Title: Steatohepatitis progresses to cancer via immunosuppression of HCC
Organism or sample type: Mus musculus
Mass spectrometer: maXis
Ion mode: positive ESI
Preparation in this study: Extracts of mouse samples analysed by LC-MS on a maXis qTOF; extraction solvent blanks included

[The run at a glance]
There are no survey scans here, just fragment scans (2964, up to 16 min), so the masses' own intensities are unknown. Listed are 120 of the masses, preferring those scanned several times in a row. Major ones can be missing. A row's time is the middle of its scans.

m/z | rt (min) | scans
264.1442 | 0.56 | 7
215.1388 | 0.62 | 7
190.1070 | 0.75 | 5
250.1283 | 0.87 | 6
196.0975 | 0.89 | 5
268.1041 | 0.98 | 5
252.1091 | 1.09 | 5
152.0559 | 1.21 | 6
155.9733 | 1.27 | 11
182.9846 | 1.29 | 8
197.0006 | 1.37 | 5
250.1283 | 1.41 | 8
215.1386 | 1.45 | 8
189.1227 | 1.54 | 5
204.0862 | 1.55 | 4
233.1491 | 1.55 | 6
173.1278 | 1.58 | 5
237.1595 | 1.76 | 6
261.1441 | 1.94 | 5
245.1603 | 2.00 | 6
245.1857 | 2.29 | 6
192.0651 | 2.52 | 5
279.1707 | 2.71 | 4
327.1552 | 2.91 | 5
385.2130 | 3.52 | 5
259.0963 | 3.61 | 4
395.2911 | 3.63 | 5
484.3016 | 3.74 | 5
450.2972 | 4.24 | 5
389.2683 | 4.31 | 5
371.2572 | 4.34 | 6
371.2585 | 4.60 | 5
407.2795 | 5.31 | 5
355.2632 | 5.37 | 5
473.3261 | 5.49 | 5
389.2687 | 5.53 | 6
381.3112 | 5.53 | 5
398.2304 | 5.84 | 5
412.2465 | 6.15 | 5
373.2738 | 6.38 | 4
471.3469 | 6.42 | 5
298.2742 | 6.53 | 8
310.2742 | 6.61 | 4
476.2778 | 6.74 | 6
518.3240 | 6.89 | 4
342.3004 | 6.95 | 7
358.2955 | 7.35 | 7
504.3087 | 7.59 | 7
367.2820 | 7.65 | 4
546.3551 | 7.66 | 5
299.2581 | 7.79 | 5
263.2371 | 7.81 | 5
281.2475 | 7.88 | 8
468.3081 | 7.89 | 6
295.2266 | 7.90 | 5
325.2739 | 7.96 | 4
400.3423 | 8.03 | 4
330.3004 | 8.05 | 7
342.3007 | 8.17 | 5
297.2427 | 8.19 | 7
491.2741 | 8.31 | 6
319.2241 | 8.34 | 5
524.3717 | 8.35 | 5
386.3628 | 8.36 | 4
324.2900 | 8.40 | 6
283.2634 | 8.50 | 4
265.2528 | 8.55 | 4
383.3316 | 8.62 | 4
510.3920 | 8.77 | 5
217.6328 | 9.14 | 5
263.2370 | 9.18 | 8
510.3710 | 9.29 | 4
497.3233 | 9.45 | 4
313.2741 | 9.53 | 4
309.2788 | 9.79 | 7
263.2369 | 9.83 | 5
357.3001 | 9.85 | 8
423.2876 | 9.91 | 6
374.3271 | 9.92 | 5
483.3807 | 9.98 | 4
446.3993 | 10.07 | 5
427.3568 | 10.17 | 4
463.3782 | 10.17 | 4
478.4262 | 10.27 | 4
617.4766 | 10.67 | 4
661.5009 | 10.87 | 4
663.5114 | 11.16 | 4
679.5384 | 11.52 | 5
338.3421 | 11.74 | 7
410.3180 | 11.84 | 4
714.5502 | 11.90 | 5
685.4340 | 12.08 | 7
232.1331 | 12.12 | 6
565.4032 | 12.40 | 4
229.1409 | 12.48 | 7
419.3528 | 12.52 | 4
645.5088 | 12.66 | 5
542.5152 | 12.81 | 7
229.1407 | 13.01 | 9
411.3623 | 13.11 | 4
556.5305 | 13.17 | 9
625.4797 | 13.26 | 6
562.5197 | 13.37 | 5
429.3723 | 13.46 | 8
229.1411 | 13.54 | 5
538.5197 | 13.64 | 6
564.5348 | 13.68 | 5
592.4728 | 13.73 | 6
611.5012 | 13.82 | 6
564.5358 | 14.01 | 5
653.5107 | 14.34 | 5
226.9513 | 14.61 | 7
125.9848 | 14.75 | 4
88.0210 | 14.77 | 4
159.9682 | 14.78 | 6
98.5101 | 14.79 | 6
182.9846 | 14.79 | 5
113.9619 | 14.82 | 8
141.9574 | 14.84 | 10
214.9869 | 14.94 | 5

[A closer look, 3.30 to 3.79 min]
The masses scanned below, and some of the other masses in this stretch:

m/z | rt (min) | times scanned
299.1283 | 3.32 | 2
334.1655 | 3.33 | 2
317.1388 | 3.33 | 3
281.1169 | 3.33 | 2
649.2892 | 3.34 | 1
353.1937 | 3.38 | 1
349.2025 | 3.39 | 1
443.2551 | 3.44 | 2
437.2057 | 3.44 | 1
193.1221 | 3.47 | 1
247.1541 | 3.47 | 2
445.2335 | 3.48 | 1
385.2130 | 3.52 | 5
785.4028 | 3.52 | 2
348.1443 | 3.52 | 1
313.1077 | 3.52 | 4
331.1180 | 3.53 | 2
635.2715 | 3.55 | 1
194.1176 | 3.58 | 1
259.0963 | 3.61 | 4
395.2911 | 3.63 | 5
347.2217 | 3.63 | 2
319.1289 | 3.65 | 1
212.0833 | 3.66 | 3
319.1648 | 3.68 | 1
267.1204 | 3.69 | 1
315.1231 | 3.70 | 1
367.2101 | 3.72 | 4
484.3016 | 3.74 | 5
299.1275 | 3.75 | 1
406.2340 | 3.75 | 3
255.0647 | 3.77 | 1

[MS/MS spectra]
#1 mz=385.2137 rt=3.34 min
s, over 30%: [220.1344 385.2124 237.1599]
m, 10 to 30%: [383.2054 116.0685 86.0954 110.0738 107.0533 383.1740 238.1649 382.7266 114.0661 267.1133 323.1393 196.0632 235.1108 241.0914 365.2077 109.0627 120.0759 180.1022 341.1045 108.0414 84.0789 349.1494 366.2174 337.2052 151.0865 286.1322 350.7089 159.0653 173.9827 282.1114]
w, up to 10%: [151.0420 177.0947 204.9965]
Best ion formula, uncertain: C22H29N2O4+. A better scan would help confirm this.

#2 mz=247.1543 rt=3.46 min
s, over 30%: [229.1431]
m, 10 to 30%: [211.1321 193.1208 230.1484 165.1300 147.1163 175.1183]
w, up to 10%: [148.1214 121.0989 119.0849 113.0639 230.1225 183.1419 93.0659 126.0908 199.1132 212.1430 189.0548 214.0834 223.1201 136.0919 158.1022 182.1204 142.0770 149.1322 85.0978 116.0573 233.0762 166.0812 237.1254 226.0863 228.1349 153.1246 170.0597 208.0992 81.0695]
Best ion formula, uncertain: C12H23O5+. Estimated probability 0.87.
Annotated peaks: m/z 81.0695 C6H9+; m/z 119.0849 C9H11+; m/z 147.1163 C11H15+; m/z 149.1322 C11H17+; m/z 193.1208 C12H17O2+ (3 H2O lost); m/z 211.1321 C12H19O3+ (2 H2O lost); m/z 229.1431 C12H21O4+ (H2O lost)

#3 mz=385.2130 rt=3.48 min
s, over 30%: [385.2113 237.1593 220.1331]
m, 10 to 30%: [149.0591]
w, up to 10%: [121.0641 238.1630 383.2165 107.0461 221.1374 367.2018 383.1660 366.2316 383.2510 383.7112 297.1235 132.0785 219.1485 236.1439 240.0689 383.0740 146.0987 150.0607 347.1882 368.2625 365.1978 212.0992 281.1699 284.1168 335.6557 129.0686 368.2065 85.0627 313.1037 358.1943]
Composition C22H29N2O4+; not identified further. Estimated probability 0.99.
Annotated peaks: m/z 121.0641 C8H9O+; m/z 149.0591 C9H9O2+; m/z 219.1485 C13H19N2O+; m/z 220.1331 C13H18NO2+; m/z 237.1593 C13H21N2O2+; m/z 297.1235 C17H17N2O3+ (C5H12O lost); m/z 367.2018 C22H27N2O3+ (H2O lost); m/z 385.2113 C22H29N2O4+ (precursor)

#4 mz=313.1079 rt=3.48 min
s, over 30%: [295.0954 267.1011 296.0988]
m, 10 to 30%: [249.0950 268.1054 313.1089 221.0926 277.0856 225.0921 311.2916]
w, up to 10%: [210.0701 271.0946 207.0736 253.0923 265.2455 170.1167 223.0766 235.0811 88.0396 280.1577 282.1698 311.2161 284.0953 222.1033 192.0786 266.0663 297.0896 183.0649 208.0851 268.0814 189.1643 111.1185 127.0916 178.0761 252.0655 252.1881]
Ion C18H17O5+, likely [M+H]+ of C18H16O5; structure open. A better scan would help confirm this. Estimated probability 0.72.
Annotated peaks: m/z 267.1011 C17H15O3+ (CH2O2 lost); m/z 271.0946 C16H15O4+ (C2H2O lost); m/z 277.0856 C18H13O3+ (2 H2O lost); m/z 295.0954 C18H15O4+ (H2O lost); m/z 313.1089 C18H17O5+ (precursor)

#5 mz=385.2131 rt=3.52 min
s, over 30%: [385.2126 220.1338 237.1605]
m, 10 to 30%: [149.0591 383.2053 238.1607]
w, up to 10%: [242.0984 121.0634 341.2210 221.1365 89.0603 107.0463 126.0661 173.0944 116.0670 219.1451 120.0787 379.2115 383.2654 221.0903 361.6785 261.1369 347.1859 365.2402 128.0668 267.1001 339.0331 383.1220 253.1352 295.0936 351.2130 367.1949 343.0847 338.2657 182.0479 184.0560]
Best ion formula, uncertain: C22H29N2O4+. A better scan would help confirm this.

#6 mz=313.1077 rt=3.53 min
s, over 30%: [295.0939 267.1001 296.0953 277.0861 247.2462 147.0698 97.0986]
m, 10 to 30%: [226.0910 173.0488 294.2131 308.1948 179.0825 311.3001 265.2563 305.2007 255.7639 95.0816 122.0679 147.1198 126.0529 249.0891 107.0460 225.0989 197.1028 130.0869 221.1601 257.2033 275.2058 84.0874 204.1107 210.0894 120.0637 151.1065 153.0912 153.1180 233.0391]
Best ion formula, uncertain: C18H17O5+. Some main peaks are unassigned, so the spectrum may be mixed.

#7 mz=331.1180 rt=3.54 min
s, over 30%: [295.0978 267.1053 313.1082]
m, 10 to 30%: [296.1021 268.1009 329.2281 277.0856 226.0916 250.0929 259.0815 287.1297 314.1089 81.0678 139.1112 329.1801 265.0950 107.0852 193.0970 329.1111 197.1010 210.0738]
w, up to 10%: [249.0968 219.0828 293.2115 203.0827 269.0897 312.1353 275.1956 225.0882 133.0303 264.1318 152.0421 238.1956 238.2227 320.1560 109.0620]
Best ion formula, uncertain: C18H19O6+.

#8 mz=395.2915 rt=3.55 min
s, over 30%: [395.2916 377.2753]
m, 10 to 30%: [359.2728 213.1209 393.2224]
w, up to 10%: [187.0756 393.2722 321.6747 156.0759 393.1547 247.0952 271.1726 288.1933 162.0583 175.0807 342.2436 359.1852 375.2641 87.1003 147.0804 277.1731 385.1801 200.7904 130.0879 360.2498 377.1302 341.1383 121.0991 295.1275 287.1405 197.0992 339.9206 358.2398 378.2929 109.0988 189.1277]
Best ion formula, uncertain: C22H39N2O4+. A better scan would help confirm this.

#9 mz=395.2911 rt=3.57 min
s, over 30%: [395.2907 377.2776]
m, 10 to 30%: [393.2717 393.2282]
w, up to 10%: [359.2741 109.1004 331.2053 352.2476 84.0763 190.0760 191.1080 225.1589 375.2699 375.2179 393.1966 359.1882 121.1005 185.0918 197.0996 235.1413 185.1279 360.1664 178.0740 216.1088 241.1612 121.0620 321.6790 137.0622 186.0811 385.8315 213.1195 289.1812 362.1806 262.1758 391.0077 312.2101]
Best ion formula, uncertain: C22H39N2O4+.

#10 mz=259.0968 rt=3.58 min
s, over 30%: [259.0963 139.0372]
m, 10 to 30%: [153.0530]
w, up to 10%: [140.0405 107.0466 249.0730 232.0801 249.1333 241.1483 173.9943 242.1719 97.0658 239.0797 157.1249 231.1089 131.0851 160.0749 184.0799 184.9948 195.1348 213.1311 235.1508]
Composition C15H15O4+; not identified further. A better scan would help confirm this.

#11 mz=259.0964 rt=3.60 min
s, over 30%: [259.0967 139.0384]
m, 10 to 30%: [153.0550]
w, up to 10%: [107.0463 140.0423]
Composition C15H15O4+; not identified further. A better scan would help confirm this. Estimated probability 0.91.
Annotated peaks: m/z 139.0384 C7H7O3+; m/z 153.0550 C8H9O3+; m/z 259.0967 C15H15O4+ (precursor)

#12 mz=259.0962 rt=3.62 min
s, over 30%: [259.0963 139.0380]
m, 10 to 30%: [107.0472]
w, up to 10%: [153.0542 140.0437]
Best ion formula, uncertain: C15H15O4+. A better scan would help confirm this. Estimated probability 0.75.
Annotated peaks: m/z 139.0380 C7H7O3+; m/z 153.0542 C8H9O3+; m/z 259.0963 C15H15O4+ (precursor)

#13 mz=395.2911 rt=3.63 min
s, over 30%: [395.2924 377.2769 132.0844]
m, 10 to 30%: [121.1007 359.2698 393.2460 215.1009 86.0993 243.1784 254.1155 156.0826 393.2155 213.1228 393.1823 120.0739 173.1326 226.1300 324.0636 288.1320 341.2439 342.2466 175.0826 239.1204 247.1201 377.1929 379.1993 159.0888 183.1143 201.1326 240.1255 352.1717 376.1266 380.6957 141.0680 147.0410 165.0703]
Neutral losses: 2 H2O to 359.2698. Fragments with one fitting formula: 173.1326 C13H17+, 121.1007 C9H13+.

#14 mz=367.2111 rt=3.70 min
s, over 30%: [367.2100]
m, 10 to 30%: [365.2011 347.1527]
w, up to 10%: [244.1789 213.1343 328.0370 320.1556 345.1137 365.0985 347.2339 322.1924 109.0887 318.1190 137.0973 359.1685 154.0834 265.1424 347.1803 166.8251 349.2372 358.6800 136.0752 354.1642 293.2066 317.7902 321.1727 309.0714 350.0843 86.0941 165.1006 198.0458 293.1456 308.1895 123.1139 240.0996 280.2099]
Best ion formula, uncertain: C20H31O6+. A better scan would help confirm this.

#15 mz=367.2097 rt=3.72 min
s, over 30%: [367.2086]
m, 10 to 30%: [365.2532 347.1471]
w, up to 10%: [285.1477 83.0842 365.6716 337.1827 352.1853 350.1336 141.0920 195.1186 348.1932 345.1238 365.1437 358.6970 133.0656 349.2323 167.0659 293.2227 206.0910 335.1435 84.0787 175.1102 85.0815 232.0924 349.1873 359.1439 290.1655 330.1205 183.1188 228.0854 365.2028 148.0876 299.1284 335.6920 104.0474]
Best ion formula, uncertain: C20H31O6+. A better scan would help confirm this.

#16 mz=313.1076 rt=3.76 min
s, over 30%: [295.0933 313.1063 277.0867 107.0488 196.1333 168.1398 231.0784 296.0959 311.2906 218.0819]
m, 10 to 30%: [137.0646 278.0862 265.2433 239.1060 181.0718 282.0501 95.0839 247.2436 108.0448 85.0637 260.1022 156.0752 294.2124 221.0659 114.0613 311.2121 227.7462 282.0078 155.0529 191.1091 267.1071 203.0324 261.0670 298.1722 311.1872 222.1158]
Neutral losses: 2 H2O to 277.0867, C2H2O3 to 239.1060. Fragments with one fitting formula: 108.0448 C6H6NO+, 107.0488 C7H7O+.

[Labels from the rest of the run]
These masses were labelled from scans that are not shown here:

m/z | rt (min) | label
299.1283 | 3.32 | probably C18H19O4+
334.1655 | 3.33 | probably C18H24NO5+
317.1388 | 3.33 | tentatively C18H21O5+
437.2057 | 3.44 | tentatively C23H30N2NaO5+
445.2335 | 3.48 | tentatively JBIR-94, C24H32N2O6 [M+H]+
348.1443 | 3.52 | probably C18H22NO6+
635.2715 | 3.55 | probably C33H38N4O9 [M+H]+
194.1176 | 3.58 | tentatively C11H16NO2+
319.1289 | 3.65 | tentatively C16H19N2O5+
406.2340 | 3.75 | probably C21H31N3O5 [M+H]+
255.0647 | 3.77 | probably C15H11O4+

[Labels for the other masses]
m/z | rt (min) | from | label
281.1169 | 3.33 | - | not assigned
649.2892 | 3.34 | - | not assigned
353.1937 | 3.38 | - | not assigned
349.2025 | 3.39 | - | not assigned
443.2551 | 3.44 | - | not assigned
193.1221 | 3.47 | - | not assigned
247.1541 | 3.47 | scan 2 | tentatively C12H23O5+
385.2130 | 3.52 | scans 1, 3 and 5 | tentatively C22H29N2O4+
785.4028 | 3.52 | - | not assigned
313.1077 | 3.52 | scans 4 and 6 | probably C18H16O5 [M+H]+
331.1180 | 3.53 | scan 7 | tentatively C18H19O6+
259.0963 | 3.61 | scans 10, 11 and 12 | probably C15H15O4+
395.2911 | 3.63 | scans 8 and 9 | tentatively C22H39N2O4+
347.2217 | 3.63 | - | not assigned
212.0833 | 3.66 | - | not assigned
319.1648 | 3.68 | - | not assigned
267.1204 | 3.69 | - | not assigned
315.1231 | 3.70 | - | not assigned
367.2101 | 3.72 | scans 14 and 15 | tentatively C20H31O6+
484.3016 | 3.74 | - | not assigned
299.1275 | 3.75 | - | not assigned